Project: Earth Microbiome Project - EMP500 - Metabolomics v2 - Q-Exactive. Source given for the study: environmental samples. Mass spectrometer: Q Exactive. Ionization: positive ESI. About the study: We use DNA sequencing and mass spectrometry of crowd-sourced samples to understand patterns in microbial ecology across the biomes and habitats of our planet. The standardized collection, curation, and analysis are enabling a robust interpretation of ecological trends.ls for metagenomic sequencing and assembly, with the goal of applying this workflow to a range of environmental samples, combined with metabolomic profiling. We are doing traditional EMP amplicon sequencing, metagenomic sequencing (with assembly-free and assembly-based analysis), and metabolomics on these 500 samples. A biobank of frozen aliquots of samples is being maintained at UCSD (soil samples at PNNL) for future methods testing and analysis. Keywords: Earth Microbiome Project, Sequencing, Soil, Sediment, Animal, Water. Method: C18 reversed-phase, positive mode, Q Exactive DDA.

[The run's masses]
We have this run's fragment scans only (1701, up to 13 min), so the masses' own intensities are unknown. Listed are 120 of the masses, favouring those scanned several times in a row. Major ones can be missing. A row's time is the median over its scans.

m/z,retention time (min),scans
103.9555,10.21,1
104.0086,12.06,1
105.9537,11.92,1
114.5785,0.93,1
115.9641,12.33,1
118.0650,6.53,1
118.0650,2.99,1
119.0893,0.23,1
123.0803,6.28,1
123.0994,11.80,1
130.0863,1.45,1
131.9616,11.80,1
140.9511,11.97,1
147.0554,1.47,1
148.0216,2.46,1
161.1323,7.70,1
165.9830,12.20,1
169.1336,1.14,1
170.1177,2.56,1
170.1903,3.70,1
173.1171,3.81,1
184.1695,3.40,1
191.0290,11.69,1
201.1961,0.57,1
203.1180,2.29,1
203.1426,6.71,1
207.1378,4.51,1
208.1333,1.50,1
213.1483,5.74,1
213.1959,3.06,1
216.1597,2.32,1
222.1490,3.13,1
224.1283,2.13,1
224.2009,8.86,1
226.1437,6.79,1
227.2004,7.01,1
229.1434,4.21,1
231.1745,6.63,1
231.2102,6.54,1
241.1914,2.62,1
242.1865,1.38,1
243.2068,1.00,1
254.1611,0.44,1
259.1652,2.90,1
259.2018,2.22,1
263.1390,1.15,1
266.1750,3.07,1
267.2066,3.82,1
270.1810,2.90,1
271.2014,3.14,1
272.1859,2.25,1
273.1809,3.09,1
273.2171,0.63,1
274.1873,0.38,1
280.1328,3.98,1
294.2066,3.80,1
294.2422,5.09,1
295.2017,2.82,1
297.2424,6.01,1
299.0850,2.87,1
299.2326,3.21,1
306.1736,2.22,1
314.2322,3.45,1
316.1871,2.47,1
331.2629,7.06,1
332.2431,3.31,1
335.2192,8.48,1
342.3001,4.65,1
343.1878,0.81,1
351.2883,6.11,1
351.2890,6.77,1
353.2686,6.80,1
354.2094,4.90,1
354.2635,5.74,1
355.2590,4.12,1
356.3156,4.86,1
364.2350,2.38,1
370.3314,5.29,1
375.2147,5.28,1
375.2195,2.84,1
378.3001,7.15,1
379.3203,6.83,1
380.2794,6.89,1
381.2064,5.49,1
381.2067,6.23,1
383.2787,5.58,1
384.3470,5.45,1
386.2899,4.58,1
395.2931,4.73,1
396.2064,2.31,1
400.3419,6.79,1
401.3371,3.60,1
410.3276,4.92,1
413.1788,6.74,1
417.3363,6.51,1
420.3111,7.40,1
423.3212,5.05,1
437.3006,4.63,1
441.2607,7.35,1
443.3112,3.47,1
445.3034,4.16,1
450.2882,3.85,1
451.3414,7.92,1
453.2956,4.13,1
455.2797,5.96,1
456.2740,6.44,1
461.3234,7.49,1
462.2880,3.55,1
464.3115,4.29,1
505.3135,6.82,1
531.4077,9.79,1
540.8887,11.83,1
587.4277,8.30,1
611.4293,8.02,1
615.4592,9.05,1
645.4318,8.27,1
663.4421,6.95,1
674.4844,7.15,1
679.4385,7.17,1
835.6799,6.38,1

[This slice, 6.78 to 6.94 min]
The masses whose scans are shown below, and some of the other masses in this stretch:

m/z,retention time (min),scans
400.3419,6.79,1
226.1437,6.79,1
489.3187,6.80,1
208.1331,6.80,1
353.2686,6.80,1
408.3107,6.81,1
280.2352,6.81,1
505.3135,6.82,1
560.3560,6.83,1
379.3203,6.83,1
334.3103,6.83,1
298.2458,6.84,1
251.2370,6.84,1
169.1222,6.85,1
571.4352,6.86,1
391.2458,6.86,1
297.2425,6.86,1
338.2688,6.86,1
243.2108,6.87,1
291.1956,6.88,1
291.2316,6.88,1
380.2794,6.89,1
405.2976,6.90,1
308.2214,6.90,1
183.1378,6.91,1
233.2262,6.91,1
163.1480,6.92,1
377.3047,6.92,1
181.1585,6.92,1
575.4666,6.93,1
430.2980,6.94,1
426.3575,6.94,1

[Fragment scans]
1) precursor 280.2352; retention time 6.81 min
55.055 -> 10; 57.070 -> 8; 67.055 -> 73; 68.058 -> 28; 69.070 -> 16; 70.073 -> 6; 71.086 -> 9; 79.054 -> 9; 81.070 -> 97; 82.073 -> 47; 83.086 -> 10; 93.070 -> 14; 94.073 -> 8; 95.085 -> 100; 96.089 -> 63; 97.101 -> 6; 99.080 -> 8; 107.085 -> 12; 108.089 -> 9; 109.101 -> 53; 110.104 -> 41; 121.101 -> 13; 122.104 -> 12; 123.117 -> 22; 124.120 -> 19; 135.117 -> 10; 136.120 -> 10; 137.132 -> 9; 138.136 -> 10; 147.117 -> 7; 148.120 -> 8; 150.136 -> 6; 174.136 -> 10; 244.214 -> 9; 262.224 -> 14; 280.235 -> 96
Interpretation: Ion formula C18H31O2+; adduct and structure open. What was isolated is the M+1 isotope of that ion.

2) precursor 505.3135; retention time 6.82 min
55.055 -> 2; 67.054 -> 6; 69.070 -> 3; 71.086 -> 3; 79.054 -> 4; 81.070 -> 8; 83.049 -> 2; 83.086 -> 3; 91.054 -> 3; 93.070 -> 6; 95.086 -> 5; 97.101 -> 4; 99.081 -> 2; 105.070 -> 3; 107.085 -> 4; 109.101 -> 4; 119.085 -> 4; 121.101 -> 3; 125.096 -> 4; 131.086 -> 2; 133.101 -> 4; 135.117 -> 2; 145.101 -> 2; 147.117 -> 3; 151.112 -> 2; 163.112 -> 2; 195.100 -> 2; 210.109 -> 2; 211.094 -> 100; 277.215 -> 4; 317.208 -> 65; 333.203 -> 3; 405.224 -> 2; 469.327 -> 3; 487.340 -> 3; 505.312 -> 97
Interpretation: Likely formula C27H46O7 ([M+Na]+, ion C27H46NaO7+).
Peak assignments:
  505.312 C27H46NaO7+ precursor
  317.208 C18H30NaO3+
  211.094 C9H16NaO4+
  125.096 C8H13O+
  109.101 C8H13+
  97.101 C7H13+
  95.086 C7H11+
  93.070 C7H9+
  81.070 C6H9+
  67.054 C5H7+

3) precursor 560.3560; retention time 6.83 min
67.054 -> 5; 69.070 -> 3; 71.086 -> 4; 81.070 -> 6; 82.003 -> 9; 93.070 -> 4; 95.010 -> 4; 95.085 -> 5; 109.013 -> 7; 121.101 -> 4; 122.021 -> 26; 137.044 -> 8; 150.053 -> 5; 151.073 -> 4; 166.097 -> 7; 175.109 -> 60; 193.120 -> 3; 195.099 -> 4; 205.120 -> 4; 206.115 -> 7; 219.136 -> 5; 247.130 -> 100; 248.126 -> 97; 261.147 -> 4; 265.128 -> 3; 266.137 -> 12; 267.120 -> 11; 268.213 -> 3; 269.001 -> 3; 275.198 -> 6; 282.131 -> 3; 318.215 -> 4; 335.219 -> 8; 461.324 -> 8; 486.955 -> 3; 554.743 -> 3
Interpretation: Ion formula probably C30H51NNaO7+. This ion alone may not settle the call.
Peak assignments:
  461.324 C26H46NaO5+ (C4H5NO2 lost)
  335.219 C18H32NaO4+
  275.198 C16H28NaO2+
  267.120 C12H20NaO5+
  266.137 C12H21NNaO4+
  261.147 C14H22NaO3+
  248.126 C12H19NNaO3+
  247.130 C13H20NaO3+
  219.136 C12H20NaO2+
  206.115 C10H17NNaO2+
  195.099 C9H16NaO3+
  175.109 C10H16NaO+
  151.073 C7H12NaO2+
  150.053 C6H9NNaO2+
  137.044 C4H9O5+
  122.021 C4H5NNaO2+
  109.013 C2H5O5+
  95.085 C7H11+
  93.070 C7H9+
  81.070 C6H9+
  67.054 C5H7+

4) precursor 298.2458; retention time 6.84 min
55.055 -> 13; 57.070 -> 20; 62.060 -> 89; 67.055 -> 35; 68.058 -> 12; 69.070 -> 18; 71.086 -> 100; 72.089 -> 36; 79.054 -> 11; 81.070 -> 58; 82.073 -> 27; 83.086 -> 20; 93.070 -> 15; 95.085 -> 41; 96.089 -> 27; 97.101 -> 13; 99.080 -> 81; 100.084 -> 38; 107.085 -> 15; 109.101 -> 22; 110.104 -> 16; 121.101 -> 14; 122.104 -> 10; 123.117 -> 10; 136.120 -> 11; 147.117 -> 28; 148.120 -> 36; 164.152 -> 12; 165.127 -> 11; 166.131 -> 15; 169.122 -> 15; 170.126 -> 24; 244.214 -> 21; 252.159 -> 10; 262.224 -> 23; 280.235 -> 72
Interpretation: Ion formula C18H33O3+; adduct and structure open. What was isolated is the M+1 isotope of that ion.

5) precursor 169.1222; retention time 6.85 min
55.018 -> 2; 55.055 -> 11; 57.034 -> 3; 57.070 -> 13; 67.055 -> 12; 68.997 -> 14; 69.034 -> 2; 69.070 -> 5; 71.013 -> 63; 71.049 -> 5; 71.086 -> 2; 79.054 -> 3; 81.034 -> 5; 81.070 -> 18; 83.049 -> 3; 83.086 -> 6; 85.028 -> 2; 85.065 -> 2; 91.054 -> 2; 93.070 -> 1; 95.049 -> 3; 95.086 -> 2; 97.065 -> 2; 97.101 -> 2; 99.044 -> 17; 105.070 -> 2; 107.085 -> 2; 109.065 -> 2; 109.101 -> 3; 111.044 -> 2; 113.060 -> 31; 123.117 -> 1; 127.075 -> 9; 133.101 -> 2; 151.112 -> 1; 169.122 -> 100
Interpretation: Ion formula C10H17O2+; adduct and structure open.
Peak assignments:
  169.122 C10H17O2+ precursor
  127.075 C7H11O2+ (C3H6 lost)
  113.060 C6H9O2+ (C4H8 lost)
  109.101 C8H13+ (C2H4O2 lost)
  99.044 C5H7O2+ (C5H10 lost)
  95.049 C6H7O+ (C4H10O lost)
  83.086 C6H11+ (C4H6O2 lost)
  83.049 C5H7O+ (C5H10O lost)
  81.070 C6H9+ (C4H8O2 lost)
  81.034 C5H5O+ (C5H12O lost)
  79.054 C6H7+ (C4H10O2 lost)
  71.049 C4H7O+ (C6H10O lost)
  71.013 C3H3O2+ (C7H14 lost)
  69.070 C5H9+
  68.997 C3HO2+
  67.055 C5H7+
  57.070 C4H9+
  57.034 C3H5O+
  55.055 C4H7+

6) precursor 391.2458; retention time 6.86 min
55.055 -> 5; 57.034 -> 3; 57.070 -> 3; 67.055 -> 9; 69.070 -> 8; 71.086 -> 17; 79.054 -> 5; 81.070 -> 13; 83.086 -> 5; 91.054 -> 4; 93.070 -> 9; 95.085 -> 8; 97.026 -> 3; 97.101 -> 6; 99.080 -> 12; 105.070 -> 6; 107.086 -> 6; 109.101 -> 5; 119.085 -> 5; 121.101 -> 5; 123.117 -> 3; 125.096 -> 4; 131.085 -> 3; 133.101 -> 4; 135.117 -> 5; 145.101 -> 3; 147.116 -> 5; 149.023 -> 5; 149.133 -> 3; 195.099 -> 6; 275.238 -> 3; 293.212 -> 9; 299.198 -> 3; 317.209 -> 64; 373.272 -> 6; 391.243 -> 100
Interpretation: Likely formula C21H36O5 ([M+Na]+, ion C21H36NaO5+).
Peak assignments:
  391.243 C21H36NaO5+ precursor
  317.209 C18H30NaO3+ (C3H6O2 lost)
  299.198 C18H28NaO2+ (C3H8O3 lost)
  275.238 C19H31O+
  195.099 C9H16NaO3+
  149.133 C11H17+
  149.023 C8H5O3+
  147.116 C11H15+
  145.101 C11H13+
  135.117 C10H15+
  133.101 C10H13+
  131.085 C10H11+
  125.096 C8H13O+
  123.117 C9H15+
  119.085 C9H11+
  109.101 C8H13+
  107.086 C8H11+
  105.070 C8H9+
  99.080 C6H11O+
  97.101 C7H13+
  97.026 C3H6NaO2+
  95.085 C7H11+
  93.070 C7H9+
  91.054 C7H7+
  83.086 C6H11+
  81.070 C6H9+
  79.054 C6H7+
  71.086 C5H11+
  69.070 C5H9+
  67.055 C5H7+
  57.070 C4H9+
  57.034 C3H5O+
  55.055 C4H7+

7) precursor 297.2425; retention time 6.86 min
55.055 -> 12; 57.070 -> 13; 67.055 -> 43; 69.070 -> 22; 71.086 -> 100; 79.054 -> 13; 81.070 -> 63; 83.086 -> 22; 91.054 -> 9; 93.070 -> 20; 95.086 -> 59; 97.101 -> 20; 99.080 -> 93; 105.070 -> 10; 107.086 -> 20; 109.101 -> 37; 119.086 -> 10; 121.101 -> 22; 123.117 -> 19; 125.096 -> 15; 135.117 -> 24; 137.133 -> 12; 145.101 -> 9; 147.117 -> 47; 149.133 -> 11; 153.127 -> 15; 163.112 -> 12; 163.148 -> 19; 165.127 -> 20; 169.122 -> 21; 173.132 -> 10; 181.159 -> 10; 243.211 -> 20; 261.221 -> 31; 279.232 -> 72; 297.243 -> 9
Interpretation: Ion formula C18H33O3+; adduct and structure open.
Peak assignments:
  297.243 C18H33O3+ precursor
  279.232 C18H31O2+ (H2O lost)
  261.221 C18H29O+ (2 H2O lost)
  243.211 C18H27+ (3 H2O lost)
  181.159 C12H21O+
  169.122 C10H17O2+
  165.127 C11H17O+
  163.148 C12H19+
  163.112 C11H15O+
  153.127 C10H17O+
  149.133 C11H17+
  147.117 C11H15+
  145.101 C11H13+
  137.133 C10H17+
  135.117 C10H15+
  125.096 C8H13O+
  123.117 C9H15+
  119.086 C9H11+
  109.101 C8H13+
  107.086 C8H11+
  105.070 C8H9+
  99.080 C6H11O+
  97.101 C7H13+
  95.086 C7H11+
  93.070 C7H9+
  91.054 C7H7+
  83.086 C6H11+
  81.070 C6H9+
  79.054 C6H7+
  71.086 C5H11+
  69.070 C5H9+
  67.055 C5H7+
  57.070 C4H9+
  55.055 C4H7+

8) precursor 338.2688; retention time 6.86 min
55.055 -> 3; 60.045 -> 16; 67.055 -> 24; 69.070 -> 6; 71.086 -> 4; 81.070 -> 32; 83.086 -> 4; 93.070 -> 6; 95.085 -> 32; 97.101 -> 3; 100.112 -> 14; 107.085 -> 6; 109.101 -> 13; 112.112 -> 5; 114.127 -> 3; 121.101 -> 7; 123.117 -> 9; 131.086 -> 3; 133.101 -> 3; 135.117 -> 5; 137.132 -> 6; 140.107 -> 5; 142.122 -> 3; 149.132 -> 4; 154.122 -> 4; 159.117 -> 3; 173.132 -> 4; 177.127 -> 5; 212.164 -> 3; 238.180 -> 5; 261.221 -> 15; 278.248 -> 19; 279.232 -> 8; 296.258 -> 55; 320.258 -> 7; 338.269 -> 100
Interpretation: Ion formula C20H36NO3+; adduct and structure open.
Peak assignments:
  338.269 C20H36NO3+ precursor
  320.258 C20H34NO2+ (H2O lost)
  296.258 C18H34NO2+ (C2H2O lost)
  279.232 C18H31O2+ (C2H5NO lost)
  278.248 C18H32NO+ (C2H4O2 lost)
  261.221 C18H29O+ (C2H7NO2 lost)
  238.180 C14H24NO2+
  212.164 C12H22NO2+
  177.127 C12H17O+
  173.132 C13H17+
  159.117 C12H15+
  154.122 C9H16NO+
  149.132 C11H17+
  142.122 C8H16NO+
  140.107 C8H14NO+
  137.132 C10H17+
  135.117 C10H15+
  133.101 C10H13+
  131.086 C10H11+
  123.117 C9H15+
  114.127 C7H16N+
  112.112 C7H14N+
  109.101 C8H13+
  107.085 C8H11+
  100.112 C6H14N+
  97.101 C7H13+
  95.085 C7H11+
  93.070 C7H9+
  83.086 C6H11+
  81.070 C6H9+
  71.086 C5H11+
  69.070 C5H9+
  67.055 C5H7+
  60.045 C2H6NO+
  55.055 C4H7+

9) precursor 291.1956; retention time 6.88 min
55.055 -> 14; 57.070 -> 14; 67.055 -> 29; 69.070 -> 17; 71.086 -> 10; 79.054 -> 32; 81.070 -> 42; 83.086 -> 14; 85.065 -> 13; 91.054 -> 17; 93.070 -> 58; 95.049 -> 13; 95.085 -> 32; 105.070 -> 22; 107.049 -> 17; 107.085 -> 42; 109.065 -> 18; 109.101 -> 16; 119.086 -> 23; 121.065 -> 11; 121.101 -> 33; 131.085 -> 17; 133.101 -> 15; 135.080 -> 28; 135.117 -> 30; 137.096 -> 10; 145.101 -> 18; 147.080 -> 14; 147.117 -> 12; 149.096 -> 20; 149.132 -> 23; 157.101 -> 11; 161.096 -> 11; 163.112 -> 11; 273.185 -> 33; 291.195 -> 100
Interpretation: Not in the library, but it fragments like FA 18:4 offset by +13.9793 = +O -H2. (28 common, 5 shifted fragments) That gives C18H26O3 ([M+H]+). Probably CH2 oxidized to a carbonyl; the site is not known. The formula is firmer than the structure.
Peak assignments:
  291.195 C18H27O3+ precursor
  273.185 C18H25O2+ (H2O lost)
  163.112 C11H15O+
  161.096 C11H13O+
  157.101 C12H13+
  149.132 C11H17+
  149.096 C10H13O+
  147.117 C11H15+
  147.080 C10H11O+
  145.101 C11H13+
  137.096 C9H13O+
  135.117 C10H15+
  135.080 C9H11O+
  133.101 C10H13+
  131.085 C10H11+
  121.065 C8H9O+
  119.086 C9H11+
  109.101 C8H13+
  109.065 C7H9O+
  107.085 C8H11+
  107.049 C7H7O+
  105.070 C8H9+
  95.085 C7H11+
  95.049 C6H7O+
  93.070 C7H9+
  91.054 C7H7+
  85.065 C5H9O+
  83.086 C6H11+
  81.070 C6H9+
  79.054 C6H7+
  71.086 C5H11+
  69.070 C5H9+
  67.055 C5H7+
  57.070 C4H9+
  55.055 C4H7+

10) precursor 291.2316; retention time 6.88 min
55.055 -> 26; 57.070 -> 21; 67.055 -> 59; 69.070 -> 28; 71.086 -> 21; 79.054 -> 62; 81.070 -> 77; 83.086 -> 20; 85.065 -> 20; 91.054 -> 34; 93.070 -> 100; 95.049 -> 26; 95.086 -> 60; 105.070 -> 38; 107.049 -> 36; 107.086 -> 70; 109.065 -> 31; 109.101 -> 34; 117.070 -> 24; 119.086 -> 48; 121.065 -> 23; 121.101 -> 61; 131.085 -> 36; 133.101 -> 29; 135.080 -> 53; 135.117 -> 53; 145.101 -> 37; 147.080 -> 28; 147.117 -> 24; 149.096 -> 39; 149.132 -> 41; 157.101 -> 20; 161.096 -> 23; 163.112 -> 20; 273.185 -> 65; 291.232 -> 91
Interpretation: Ion formula C19H31O2+; adduct and structure open.
Peak assignments:
  291.232 C19H31O2+ precursor
  163.112 C11H15O+
  161.096 C11H13O+
  157.101 C12H13+
  149.132 C11H17+
  149.096 C10H13O+
  147.117 C11H15+
  147.080 C10H11O+
  145.101 C11H13+
  135.117 C10H15+
  135.080 C9H11O+
  133.101 C10H13+
  131.085 C10H11+
  121.065 C8H9O+
  119.086 C9H11+
  117.070 C9H9+
  109.101 C8H13+
  109.065 C7H9O+
  107.086 C8H11+
  107.049 C7H7O+
  105.070 C8H9+
  95.086 C7H11+
  95.049 C6H7O+
  93.070 C7H9+
  91.054 C7H7+
  85.065 C5H9O+
  83.086 C6H11+
  81.070 C6H9+
  79.054 C6H7+
  71.086 C5H11+
  69.070 C5H9+
  67.055 C5H7+
  57.070 C4H9+
  55.055 C4H7+

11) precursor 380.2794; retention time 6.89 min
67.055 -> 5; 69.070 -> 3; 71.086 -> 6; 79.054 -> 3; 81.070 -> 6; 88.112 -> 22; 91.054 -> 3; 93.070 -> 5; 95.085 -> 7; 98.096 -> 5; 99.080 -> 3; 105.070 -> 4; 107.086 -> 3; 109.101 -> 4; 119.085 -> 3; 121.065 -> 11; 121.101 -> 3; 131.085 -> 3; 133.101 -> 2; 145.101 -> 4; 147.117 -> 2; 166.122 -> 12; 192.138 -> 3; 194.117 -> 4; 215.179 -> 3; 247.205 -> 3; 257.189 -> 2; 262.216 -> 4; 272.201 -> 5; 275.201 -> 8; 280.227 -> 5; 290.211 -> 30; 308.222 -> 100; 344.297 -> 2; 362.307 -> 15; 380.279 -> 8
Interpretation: Ion formula C22H38NO4+; adduct and structure open.
Peak assignments:
  380.279 C22H38NO4+ precursor
  308.222 C18H30NO3+ (C4H8O lost)
  290.211 C18H28NO2+ (C4H10O2 lost)
  280.227 C17H30NO2+
  275.201 C18H27O2+
  262.216 C17H28NO+
  166.122 C10H16NO+
  121.065 C8H9O+
  98.096 C6H12N+
  95.085 C7H11+
  93.070 C7H9+
  88.112 C5H14N+
  81.070 C6H9+
  71.086 C5H11+
  67.055 C5H7+

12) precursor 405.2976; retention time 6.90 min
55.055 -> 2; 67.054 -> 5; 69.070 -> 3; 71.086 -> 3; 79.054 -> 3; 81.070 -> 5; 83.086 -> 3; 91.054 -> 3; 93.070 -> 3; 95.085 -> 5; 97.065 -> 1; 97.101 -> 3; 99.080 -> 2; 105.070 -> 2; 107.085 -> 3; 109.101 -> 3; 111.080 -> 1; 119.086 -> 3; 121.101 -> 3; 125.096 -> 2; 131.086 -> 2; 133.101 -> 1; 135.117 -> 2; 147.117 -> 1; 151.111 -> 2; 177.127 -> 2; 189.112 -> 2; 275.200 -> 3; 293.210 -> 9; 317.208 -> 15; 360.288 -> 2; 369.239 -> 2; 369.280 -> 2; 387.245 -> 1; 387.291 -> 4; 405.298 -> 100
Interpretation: Ion formula probably C23H42NaO4+. This ion alone may not settle the call.
Peak assignments:
  405.298 C23H42NaO4+ precursor
  317.208 C18H30NaO3+ (C5H12O lost)
  293.210 C18H29O3+
  189.112 C9H17O4+
  177.127 C12H17O+
  151.111 C10H15O+
  147.117 C11H15+
  135.117 C10H15+
  133.101 C10H13+
  131.086 C10H11+
  125.096 C8H13O+
  119.086 C9H11+
  111.080 C7H11O+
  109.101 C8H13+
  107.085 C8H11+
  105.070 C8H9+
  99.080 C6H11O+
  97.101 C7H13+
  97.065 C6H9O+
  95.085 C7H11+
  93.070 C7H9+
  91.054 C7H7+
  83.086 C6H11+
  81.070 C6H9+
  79.054 C6H7+
  71.086 C5H11+
  69.070 C5H9+
  67.054 C5H7+
  55.055 C4H7+

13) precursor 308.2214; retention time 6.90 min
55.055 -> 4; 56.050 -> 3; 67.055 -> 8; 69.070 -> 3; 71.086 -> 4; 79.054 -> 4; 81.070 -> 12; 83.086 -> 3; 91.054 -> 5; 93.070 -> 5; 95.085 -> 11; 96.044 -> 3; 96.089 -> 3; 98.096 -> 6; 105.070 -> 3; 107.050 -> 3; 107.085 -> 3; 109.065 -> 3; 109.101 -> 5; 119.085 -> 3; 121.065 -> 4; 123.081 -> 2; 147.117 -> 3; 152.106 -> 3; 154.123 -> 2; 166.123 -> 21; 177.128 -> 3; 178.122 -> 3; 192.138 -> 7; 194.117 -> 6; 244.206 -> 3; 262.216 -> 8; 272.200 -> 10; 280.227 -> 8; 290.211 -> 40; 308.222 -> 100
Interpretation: Ion formula C18H30NO3+; adduct and structure open.
Peak assignments:
  308.222 C18H30NO3+ precursor
  290.211 C18H28NO2+ (H2O lost)
  280.227 C17H30NO2+ (CO lost)
  272.200 C18H26NO+ (2 H2O lost)
  262.216 C17H28NO+ (CH2O2 lost)
  244.206 C17H26N+ (CH2O2 + H2O lost)
  194.117 C11H16NO2+
  192.138 C12H18NO+
  178.122 C11H16NO+
  177.128 C12H17O+
  166.123 C10H16NO+
  154.123 C9H16NO+
  152.106 C9H14NO+
  147.117 C11H15+
  123.081 C8H11O+
  121.065 C8H9O+
  119.085 C9H11+
  109.101 C8H13+
  109.065 C7H9O+
  107.085 C8H11+
  107.050 C7H7O+
  105.070 C8H9+
  98.096 C6H12N+
  96.044 C5H6NO+
  95.085 C7H11+
  93.070 C7H9+
  91.054 C7H7+
  83.086 C6H11+
  81.070 C6H9+
  79.054 C6H7+
  71.086 C5H11+
  69.070 C5H9+
  67.055 C5H7+
  56.050 C3H6N+
  55.055 C4H7+

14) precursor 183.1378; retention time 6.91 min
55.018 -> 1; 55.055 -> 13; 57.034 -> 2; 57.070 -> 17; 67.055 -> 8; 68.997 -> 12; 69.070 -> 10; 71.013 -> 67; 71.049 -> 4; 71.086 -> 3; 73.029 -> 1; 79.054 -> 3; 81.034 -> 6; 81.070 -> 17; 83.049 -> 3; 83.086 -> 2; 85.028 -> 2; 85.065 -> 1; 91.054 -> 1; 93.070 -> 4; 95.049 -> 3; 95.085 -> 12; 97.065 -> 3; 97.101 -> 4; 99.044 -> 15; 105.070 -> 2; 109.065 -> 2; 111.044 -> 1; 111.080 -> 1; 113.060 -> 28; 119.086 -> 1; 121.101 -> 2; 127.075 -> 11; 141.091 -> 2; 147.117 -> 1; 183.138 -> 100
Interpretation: Likely formula C11H18O2 ([M+H]+, ion C11H19O2+).
Peak assignments:
  183.138 C11H19O2+ precursor
  127.075 C7H11O2+ (C4H8 lost)
  113.060 C6H9O2+ (C5H10 lost)
  99.044 C5H7O2+ (C6H12 lost)
  97.101 C7H13+ (C4H6O2 lost)
  97.065 C6H9O+ (C5H10O lost)
  95.085 C7H11+ (C4H8O2 lost)
  95.049 C6H7O+ (C5H12O lost)
  93.070 C7H9+ (C4H10O2 lost)
  83.049 C5H7O+
  81.070 C6H9+
  81.034 C5H5O+
  79.054 C6H7+
  71.086 C5H11+
  71.049 C4H7O+
  71.013 C3H3O2+
  69.070 C5H9+
  68.997 C3HO2+
  67.055 C5H7+
  57.070 C4H9+
  55.055 C4H7+
Possible structures for C11H18O2 [M+H]+ (probability):
  2-hexyl-2,3-dihydropyran-4-one, CCCCCCC1CC(=O)C=CO1: 18%
  4-hexyl-3-hydroxycyclopent-2-en-1-one, CCCCCCC1CC(=O)C=C1O: 4%
  3-methyl-2-pentyl-2,3-dihydropyran-4-one, CCCCCC1OC=CC(=O)C1C: 4%
  2-methyl-2-pentyl-3H-pyran-4-one, CCCCCC1(C)CC(=O)C=CO1: 4%
  something else: 70%

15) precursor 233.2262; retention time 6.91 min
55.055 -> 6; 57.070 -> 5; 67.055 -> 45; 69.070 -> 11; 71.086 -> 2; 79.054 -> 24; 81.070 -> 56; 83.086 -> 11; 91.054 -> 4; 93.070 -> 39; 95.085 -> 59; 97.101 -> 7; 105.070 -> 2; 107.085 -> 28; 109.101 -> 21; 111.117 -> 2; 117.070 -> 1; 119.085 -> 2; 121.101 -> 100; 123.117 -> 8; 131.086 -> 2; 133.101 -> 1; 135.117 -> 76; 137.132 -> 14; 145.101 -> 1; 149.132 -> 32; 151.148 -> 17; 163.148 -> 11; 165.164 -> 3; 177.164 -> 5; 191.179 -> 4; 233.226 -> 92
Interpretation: Ion formula C17H29+; adduct and structure open.
Peak assignments:
  233.226 C17H29+ precursor
  177.164 C13H21+ (C4H8 lost)
  163.148 C12H19+ (C5H10 lost)
  151.148 C11H19+ (C6H10 lost)
  149.132 C11H17+ (C6H12 lost)
  137.132 C10H17+ (C7H12 lost)
  135.117 C10H15+ (C7H14 lost)
  123.117 C9H15+
  109.101 C8H13+
  107.085 C8H11+
  97.101 C7H13+
  95.085 C7H11+
  93.070 C7H9+
  83.086 C6H11+
  81.070 C6H9+
  79.054 C6H7+
  69.070 C5H9+
  67.055 C5H7+
  57.070 C4H9+
  55.055 C4H7+

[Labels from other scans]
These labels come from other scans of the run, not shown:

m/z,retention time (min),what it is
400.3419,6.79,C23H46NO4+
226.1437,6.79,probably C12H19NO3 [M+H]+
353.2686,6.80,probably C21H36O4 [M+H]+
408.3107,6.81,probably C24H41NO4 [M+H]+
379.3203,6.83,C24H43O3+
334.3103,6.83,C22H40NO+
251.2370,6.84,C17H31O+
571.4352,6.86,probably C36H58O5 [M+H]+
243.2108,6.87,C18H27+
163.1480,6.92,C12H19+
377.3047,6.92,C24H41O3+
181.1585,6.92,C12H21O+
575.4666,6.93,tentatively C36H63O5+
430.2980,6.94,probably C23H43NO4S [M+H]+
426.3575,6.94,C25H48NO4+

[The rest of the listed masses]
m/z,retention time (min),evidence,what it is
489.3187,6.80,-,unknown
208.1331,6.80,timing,probably [M+H-H2O]+ of the molecule that gives 226.1437 (C12H19NO3)
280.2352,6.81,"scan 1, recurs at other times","perhaps an isotope peak of C18H31O2+ (perhaps background, or a peak's tail)"
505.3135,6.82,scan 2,probably C27H46O7 [M+Na]+
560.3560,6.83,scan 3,tentatively C30H51NNaO7+
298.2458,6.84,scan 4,perhaps an isotope peak of C18H33O3+
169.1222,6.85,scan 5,C10H17O2+
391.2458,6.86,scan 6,probably C21H36O5 [M+Na]+
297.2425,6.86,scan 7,C18H33O3+
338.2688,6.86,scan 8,C20H36NO3+
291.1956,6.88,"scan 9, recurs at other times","probably C18H26O3 [M+H]+ (perhaps background, or a peak's tail)"
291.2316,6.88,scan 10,C19H31O2+
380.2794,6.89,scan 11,C22H38NO4+
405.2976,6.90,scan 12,tentatively C23H42NaO4+
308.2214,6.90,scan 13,C18H30NO3+
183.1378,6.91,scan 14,probably C11H18O2 [M+H]+
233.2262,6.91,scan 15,C17H29+

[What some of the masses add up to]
- At 6.79 min, 2 masses probably come from one molecule, C12H19NO3: 226.1437 [M+H]+ and 208.1331 [M+H-H2O]+.